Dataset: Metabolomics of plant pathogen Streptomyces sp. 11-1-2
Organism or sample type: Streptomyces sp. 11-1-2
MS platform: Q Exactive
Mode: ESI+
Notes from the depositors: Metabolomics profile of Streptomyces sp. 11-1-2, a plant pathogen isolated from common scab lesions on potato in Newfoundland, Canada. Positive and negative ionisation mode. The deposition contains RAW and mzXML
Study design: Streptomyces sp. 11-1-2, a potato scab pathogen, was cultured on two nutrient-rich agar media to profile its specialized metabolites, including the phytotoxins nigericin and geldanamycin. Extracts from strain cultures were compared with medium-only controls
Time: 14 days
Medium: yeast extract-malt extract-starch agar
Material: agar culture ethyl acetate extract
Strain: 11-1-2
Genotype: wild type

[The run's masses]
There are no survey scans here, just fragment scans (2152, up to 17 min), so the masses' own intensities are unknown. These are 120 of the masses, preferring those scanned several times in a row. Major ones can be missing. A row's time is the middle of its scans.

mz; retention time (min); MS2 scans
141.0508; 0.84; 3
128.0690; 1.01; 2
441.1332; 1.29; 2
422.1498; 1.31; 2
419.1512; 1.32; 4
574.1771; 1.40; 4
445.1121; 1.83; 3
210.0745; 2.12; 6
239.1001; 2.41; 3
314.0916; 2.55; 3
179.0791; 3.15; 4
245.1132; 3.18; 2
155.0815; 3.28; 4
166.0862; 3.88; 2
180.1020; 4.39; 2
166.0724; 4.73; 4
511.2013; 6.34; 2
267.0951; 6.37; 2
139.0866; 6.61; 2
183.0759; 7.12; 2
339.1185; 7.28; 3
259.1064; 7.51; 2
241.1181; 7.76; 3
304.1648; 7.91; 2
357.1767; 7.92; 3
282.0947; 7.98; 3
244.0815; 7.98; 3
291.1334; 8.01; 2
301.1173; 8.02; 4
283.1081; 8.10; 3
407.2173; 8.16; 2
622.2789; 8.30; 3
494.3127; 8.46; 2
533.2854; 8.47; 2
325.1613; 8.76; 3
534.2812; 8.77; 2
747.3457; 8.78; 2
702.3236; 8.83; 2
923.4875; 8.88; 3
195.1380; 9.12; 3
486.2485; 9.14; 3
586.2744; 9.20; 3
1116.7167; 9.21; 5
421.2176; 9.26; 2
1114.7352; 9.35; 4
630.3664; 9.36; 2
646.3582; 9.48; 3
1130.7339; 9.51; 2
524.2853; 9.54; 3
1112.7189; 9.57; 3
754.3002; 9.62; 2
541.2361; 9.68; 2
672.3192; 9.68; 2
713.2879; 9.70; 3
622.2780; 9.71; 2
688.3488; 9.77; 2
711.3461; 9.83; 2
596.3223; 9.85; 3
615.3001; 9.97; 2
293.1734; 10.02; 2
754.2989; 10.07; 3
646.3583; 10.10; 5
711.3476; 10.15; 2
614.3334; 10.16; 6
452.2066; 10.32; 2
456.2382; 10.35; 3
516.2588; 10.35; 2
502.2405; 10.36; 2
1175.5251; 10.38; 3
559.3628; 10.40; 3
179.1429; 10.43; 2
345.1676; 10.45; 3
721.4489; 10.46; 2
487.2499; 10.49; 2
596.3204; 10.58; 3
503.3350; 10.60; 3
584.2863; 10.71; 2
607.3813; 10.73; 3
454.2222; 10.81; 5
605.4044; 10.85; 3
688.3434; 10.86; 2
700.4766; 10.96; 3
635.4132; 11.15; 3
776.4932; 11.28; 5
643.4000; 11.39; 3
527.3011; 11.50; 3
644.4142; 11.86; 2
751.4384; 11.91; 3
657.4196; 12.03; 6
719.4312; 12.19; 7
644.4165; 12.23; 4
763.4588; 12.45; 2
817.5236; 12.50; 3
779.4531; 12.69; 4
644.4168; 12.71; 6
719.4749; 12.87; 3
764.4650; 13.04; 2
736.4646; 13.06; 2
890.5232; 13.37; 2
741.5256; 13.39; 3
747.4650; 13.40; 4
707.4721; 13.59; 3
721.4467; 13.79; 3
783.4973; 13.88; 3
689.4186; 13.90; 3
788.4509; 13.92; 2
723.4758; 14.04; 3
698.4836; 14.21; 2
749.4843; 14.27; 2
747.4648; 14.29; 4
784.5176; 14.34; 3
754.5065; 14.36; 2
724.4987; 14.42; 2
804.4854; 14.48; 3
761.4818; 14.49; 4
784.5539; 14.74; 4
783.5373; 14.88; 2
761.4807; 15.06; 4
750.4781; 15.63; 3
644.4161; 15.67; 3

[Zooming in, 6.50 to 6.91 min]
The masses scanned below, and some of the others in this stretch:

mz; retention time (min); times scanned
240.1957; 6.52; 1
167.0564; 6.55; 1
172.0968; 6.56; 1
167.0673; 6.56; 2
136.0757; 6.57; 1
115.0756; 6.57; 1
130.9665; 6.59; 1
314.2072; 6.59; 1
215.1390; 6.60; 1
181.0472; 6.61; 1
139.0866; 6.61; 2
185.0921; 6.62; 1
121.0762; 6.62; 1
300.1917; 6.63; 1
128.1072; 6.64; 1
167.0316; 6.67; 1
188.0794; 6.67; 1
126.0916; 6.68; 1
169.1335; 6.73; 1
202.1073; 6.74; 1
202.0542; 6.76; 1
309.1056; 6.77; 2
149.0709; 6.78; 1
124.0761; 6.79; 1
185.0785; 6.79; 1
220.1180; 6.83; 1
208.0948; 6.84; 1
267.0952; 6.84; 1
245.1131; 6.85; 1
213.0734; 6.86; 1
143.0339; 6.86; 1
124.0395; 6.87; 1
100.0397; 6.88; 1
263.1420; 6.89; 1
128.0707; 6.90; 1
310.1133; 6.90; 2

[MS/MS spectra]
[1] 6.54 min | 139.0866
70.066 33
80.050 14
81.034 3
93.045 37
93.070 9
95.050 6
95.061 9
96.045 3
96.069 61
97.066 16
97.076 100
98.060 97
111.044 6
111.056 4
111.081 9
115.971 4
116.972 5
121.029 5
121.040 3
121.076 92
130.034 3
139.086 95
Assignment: Composition C7H11N2O+; not identified further.
Annotated peaks:
139.086: C7H11N2O+ precursor
121.076: C7H9N2+
111.056: C5H7N2O+
98.060: C5H8NO+
97.076: C5H9N2+
95.061: C5H7N2+
95.050: C6H7O+
93.045: C5H5N2+
80.050: C5H6N+
70.066: C4H8N+

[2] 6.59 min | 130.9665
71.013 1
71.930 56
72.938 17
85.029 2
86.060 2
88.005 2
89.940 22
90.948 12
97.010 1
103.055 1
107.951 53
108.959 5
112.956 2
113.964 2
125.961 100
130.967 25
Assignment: Reads as inorganic or metal-containing ion.

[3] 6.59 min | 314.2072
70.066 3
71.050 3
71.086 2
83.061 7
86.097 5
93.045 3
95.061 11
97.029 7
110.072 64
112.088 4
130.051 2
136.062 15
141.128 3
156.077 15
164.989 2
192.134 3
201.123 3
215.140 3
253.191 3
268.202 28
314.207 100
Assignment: Composition C15H28N3O4+; not identified further.
Annotated peaks:
314.207: C15H28N3O4+ precursor
268.202: C14H26N3O2+
253.191: C14H25N2O2+
215.140: C10H19N2O3+
192.134: C7H18N3O3+
156.077: C6H10N3O2+
141.128: C9H17O+
112.088: C5H10N3+
110.072: C5H8N3+
97.029: C5H5O2+
95.061: C5H7N2+
93.045: C5H5N2+
86.097: C5H12N+
83.061: C4H7N2+
71.050: C4H7O+
70.066: C4H8N+

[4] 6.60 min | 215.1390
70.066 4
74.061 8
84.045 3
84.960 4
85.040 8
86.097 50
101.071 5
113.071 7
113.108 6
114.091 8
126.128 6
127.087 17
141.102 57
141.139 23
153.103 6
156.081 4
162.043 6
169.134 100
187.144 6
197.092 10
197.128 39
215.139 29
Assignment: Ion C10H19N2O3+, likely [M+H]+ of C10H18N2O3; structure open.
Possible structures for C10H18N2O3 [M+H]+ (probability):
CC(C)CC1NC(=O)C(C(C)O)NC1=O, p=0.23
3-butan-2-yl-6-(1-hydroxyethyl)piperazine-2,5-dione, CCC(C)C1NC(=O)C(C(C)O)NC1=O (in silico), p=0.10
CC(C)CC1NC(C(C)C(=O)O)NC1=O, p=0.03
not listed, p=0.64
Annotated peaks:
215.139: C10H19N2O3+ precursor
197.128: C10H17N2O2+
187.144: C9H19N2O2+
169.134: C9H17N2O+
153.103: C8H13N2O+
141.139: C8H17N2+
141.102: C7H13N2O+
127.087: C6H11N2O+
126.128: C8H16N+
114.091: C6H12NO+
113.108: C6H13N2+
113.071: C5H9N2O+
101.071: C4H9N2O+
86.097: C5H12N+
85.040: C3H5N2O+
74.061: C3H8NO+
70.066: C4H8N+

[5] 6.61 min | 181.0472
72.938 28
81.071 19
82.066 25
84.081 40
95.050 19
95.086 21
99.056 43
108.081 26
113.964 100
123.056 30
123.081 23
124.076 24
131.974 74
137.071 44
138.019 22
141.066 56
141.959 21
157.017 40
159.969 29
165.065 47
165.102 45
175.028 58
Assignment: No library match. No formula scored well. Small ions: 123.056 C6H7N2O+, 99.056 C4H7N2O+, 95.050 C6H7O+.

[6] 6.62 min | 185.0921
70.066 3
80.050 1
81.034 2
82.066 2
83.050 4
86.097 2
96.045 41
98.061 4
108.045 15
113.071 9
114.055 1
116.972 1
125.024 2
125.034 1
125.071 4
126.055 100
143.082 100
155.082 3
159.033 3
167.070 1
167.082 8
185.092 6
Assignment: Composition C8H13N2O3+; not identified further.
Annotated peaks:
185.092: C8H13N2O3+ precursor
167.082: C8H11N2O2+
143.082: C6H11N2O2+
126.055: C6H8NO2+
125.071: C6H9N2O+
113.071: C5H9N2O+
108.045: C6H6NO+
98.061: C5H8NO+
96.045: C5H6NO+

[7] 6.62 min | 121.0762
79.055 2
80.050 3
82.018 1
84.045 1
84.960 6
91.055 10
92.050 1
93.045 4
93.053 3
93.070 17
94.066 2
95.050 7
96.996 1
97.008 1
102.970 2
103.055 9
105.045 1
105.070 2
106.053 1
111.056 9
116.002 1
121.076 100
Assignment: Best ion formula, uncertain: C7H9N2+. May be an in-source fragment.

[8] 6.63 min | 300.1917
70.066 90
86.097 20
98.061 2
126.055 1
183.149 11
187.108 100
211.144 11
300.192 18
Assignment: Ion C14H26N3O4+, likely [M+H]+ of C14H25N3O4; structure open. Class: Carboxylic acids and derivatives.
Possible structures for C14H25N3O4 [M+H]+ (probability):
Ile-Pro-Ala, CCC(C)C(N)C(=O)N1CCCC1C(=O)NC(C)C(=O)O, p=0.16
Leu-Pro-Ala, CC(C)CC(N)C(=O)N1CCCC1C(=O)NC(C)C(=O)O, p=0.11
not listed, p=0.73
Annotated peaks:
300.192: C14H26N3O4+ precursor
211.144: C11H19N2O2+
187.108: C8H15N2O3+
183.149: C10H19N2O+
86.097: C5H12N+
70.066: C4H8N+

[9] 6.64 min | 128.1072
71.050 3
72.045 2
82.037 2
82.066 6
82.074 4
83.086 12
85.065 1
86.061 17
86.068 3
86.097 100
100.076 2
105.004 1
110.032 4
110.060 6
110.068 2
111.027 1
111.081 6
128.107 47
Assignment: Composition C7H14NO+; not identified further.
Annotated peaks:
128.107: C7H14NO+ precursor
111.081: C7H11O+
86.097: C5H12N+
86.061: C4H8NO+
83.086: C6H11+
82.066: C5H8N+

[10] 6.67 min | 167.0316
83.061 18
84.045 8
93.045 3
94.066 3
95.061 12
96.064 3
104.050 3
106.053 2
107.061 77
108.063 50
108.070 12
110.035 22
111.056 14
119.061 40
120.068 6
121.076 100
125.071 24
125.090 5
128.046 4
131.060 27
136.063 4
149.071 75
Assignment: Composition C6H8NaO4+; not identified further. This ion alone may not settle the call. Some main peaks are unassigned, so the spectrum may be mixed.

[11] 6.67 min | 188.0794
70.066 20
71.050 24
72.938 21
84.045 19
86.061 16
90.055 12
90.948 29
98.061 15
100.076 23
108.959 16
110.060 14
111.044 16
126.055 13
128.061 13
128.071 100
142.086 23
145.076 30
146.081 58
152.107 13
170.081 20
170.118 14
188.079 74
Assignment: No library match. No formula scored well. Small ions: 146.081 C6H12NO3+, 128.071 C6H10NO2+, 126.055 C6H8NO2+, 111.044 C6H7O2+, 110.060 C6H8NO+, 98.061 C5H8NO+, 86.061 C4H8NO+, 84.045 C4H6NO+. Often a marker: 84.045 (glutamate or glutamine fragment); isomers are possible.

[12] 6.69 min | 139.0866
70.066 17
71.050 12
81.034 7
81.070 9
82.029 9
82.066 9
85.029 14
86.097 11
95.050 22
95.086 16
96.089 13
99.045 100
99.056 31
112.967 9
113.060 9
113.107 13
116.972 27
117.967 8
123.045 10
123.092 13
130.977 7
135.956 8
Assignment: Best ion formula, uncertain: C7H11N2O+. Some main peaks are unassigned, so the spectrum may be mixed.

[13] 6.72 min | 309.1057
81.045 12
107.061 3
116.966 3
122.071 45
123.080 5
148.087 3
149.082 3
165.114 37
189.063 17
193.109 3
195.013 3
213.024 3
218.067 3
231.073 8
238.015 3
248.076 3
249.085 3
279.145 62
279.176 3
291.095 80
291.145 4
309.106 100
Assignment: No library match. No formula scored well. Neutral losses: H2O to 291.095. Small ions: 122.071 C6H8N3+.

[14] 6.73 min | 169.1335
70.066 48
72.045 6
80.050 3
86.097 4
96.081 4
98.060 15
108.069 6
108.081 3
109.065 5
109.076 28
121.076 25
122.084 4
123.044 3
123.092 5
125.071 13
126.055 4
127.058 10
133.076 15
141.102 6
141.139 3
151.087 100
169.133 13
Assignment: Best ion formula, uncertain: C9H17N2O+.
Annotated peaks:
169.133: C9H17N2O+ precursor
141.102: C7H13N2O+
125.071: C6H9N2O+
123.092: C7H11N2+
121.076: C7H9N2+
109.076: C6H9N2+
109.065: C7H9O+
98.060: C5H8NO+
86.097: C5H12N+
72.045: C3H6NO+
70.066: C4H8N+

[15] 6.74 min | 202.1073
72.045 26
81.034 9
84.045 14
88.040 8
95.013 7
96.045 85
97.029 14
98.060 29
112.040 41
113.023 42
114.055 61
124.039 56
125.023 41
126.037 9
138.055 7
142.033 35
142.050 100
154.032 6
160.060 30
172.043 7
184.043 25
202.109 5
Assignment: Composition C9H16NO4+; not identified further.
Annotated peaks:
202.109: C9H16NO4+ precursor
160.060: C6H10NO4+
142.050: C6H8NO3+
138.055: C7H8NO2+
125.023: C6H5O3+
124.039: C6H6NO2+
114.055: C5H8NO2+
113.023: C5H5O3+
112.040: C5H6NO2+
98.060: C5H8NO+
97.029: C5H5O2+
96.045: C5H6NO+
95.013: C5H3O2+
88.040: C3H6NO2+
84.045: C4H6NO+
81.034: C5H5O+
72.045: C3H6NO+

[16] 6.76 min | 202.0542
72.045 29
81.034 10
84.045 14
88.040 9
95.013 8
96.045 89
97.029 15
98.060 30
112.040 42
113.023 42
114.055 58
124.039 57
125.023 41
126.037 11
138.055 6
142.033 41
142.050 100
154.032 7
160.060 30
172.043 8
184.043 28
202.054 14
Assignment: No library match. No formula scored well. Neutral losses: C2H4O2 to 142.033. Small ions: 142.050 C6H8NO3+, 138.055 C7H8NO2+, 125.023 C6H5O3+, 124.039 C6H6NO2+, 114.055 C5H8NO2+, 113.023 C5H5O3+, 112.040 C5H6NO2+, 98.060 C5H8NO+, 97.029 C5H5O2+, 96.045 C5H6NO+, 95.013 C5H3O2+, 88.040 C3H6NO2+, 84.045 C4H6NO+, 81.034 C5H5O+.

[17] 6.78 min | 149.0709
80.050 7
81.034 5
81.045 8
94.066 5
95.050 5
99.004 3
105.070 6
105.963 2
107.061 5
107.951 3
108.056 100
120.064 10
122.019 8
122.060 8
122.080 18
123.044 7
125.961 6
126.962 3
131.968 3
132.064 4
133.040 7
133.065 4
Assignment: Best ion formula, uncertain: C8H9N2O+.

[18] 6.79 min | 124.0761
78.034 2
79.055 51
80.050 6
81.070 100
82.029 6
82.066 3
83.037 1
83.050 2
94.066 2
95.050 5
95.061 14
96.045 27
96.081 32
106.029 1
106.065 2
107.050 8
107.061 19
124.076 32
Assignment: Composition C7H10NO+; not identified further.
Annotated peaks:
124.076: C7H10NO+ precursor
107.050: C7H7O+
96.081: C6H10N+
96.045: C5H6NO+
95.050: C6H7O+
82.029: C4H4NO+
81.070: C6H9+
80.050: C5H6N+
79.055: C6H7+

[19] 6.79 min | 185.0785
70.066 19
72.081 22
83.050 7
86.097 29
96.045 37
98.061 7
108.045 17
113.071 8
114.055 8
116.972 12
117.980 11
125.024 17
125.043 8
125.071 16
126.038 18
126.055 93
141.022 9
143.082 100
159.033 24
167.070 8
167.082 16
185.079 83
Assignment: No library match. No formula scored well. Small ions: 143.082 C6H11N2O2+, 126.055 C6H8NO2+, 125.071 C6H9N2O+, 125.024 C6H5O3+, 114.055 C5H8NO2+, 113.071 C5H9N2O+, 108.045 C6H6NO+.

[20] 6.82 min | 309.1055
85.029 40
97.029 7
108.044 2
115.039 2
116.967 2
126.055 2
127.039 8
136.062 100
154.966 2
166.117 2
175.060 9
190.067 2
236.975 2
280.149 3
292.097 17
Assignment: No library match. No formula scored well. Small ions: 136.062 C5H6N5+, 127.039 C6H7O3+, 97.029 C5H5O2+, 85.029 C4H5O2+. Often a marker: 136.062 (protonated adenine); isomers are possible.

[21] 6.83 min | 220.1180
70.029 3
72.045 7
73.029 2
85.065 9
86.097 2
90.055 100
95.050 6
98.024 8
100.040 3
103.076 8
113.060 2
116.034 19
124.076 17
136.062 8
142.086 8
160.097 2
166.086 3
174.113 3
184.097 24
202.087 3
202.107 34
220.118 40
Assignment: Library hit: pantothenic acid; C9H17NO5; [M+H]+; CC(C)(CO)C(O)C(=O)NCCC(=O)O.
Annotated peaks:
220.118: C9H18NO5+ precursor
202.107: C9H16NO4+
184.097: C9H14NO3+
174.113: C8H16NO3+
166.086: C9H12NO2+
160.097: C7H14NO3+
142.086: C7H12NO2+
124.076: C7H10NO+
116.034: C4H6NO3+
113.060: C6H9O2+
103.076: C5H11O2+
100.040: C4H6NO2+
98.024: C4H4NO2+
95.050: C6H7O+
90.055: C3H8NO2+
86.097: C5H12N+
85.065: C5H9O+
73.029: C3H5O2+
72.045: C3H6NO+
70.029: C3H4NO+

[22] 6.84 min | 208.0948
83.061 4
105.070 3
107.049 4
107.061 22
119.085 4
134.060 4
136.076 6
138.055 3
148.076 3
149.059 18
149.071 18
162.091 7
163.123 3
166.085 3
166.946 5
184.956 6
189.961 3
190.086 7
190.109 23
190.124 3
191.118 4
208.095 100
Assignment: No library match. No formula scored well. Neutral losses: C2H2O to 166.085. Small ions: 162.091 C10H12NO+, 138.055 C7H8NO2+, 136.076 C8H10NO+, 134.060 C8H8NO+, 119.085 C9H11+, 83.061 C4H7N2+. Often a marker: 136.076 (tyrosine immonium); isomers are possible.

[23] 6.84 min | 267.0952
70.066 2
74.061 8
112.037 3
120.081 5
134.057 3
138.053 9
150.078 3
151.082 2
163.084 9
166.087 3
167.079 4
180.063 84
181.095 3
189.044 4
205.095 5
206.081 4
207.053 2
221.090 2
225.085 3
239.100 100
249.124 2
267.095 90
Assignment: Ion C10H16N2NaO5+, likely [M+Na]+ of C10H16N2O5; structure open. Class: Carboxylic acids and derivatives. This ion alone may not settle the call.
Annotated peaks:
267.095: C10H16N2NaO5+ precursor
239.100: C9H16N2NaO4+
205.095: C9H14N2NaO2+
180.063: C7H11NNaO3+
163.084: C7H12N2NaO+
138.053: C5H9NNaO2+
120.081: C8H10N+
74.061: C3H8NO+

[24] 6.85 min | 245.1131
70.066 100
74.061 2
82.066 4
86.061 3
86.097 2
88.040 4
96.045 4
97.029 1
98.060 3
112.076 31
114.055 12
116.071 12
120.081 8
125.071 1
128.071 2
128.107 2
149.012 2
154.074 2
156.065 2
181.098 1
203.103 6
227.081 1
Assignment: Appears at about the same time as scan 23, and together they fit one molecule, C10H16N2O5, as [M+Na]+ there and [M+H]+ here. That would make the ion C10H17N2O5+.
Possible structures for C10H16N2O5 [M+H]+ (probability):
CC(=O)N1CCCC1C(=O)NC(CO)C(=O)O (in silico), p=0.09
Prolylglutamic acid, O=C(O)CCC(NC(=O)C1CCCN1)C(=O)O, p=0.03
not listed, p=0.88
Annotated peaks:
203.103: C8H15N2O4+
120.081: C8H10N+
116.071: C5H10NO2+
114.055: C5H8NO2+
112.076: C6H10NO+
96.045: C5H6NO+
82.066: C5H8N+
70.066: C4H8N+

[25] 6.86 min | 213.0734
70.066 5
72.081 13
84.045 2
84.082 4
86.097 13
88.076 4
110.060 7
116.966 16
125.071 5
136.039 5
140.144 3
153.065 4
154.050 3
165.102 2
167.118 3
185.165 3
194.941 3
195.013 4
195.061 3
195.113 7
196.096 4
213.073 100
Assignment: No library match. No formula scored well. Small ions: 154.050 C7H8NO3+, 136.039 C7H6NO2+, 110.060 C6H8NO+, 84.045 C4H6NO+.

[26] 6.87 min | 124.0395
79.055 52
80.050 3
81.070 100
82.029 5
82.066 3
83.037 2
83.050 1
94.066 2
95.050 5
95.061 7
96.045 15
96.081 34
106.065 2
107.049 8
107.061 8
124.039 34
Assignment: Best ion formula, uncertain: C6H6NO2+. This scan alone may not settle the call. Some main peaks are unassigned, so the spectrum may be mixed.

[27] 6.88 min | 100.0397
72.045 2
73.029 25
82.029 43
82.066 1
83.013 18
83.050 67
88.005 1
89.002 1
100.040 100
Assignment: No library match. No formula scored well. Neutral losses: NH3 to 83.013, H2O to 82.029, HCN to 73.029. Small ions: 83.013 C4H3O2+, 82.029 C4H4NO+.

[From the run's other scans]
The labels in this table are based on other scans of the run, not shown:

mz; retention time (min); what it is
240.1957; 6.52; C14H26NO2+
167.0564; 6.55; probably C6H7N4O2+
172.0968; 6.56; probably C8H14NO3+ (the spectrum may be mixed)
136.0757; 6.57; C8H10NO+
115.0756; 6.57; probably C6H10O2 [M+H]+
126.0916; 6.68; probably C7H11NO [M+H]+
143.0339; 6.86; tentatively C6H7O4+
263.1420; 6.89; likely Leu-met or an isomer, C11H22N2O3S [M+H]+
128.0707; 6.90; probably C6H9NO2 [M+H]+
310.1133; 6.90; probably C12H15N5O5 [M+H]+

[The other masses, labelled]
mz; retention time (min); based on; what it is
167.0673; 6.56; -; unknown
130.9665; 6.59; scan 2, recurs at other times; probably an inorganic or metal-containing ion (perhaps background, or a peak's tail)
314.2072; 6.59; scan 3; C15H28N3O4+
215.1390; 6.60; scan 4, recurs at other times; probably C10H18N2O3 [M+H]+ (perhaps background, or a peak's tail)
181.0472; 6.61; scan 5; unknown
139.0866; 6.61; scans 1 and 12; C7H11N2O+
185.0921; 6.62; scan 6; C8H13N2O3+
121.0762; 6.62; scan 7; tentatively C7H9N2+
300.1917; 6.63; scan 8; probably C14H25N3O4 [M+H]+
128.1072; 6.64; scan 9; C7H14NO+
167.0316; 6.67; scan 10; probably C6H8NaO4+ (the spectrum may be mixed)
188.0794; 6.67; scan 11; unknown
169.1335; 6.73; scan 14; tentatively C9H17N2O+
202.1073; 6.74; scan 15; C9H16NO4+
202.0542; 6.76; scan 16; unknown
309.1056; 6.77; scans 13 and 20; unknown
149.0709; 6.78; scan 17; tentatively C8H9N2O+
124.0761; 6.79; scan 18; C7H10NO+
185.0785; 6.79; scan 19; unknown
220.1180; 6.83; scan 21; putatively pantothenic acid, C9H17NO5 [M+H]+
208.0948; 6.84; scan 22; unknown
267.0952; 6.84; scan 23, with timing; probably [M+Na]+ of the molecule that gives 245.1131 (C10H16N2O5)
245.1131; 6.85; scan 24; probably C10H16N2O5 [M+H]+
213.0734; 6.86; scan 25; unknown
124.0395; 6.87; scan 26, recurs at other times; tentatively C6H6NO2+ (the spectrum may be mixed) (perhaps background, or a peak's tail)
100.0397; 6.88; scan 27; unknown

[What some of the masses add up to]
- At 6.85 min, 2 masses probably come from one molecule, C10H16N2O5: 245.1131 [M+H]+ and 267.0952 [M+Na]+.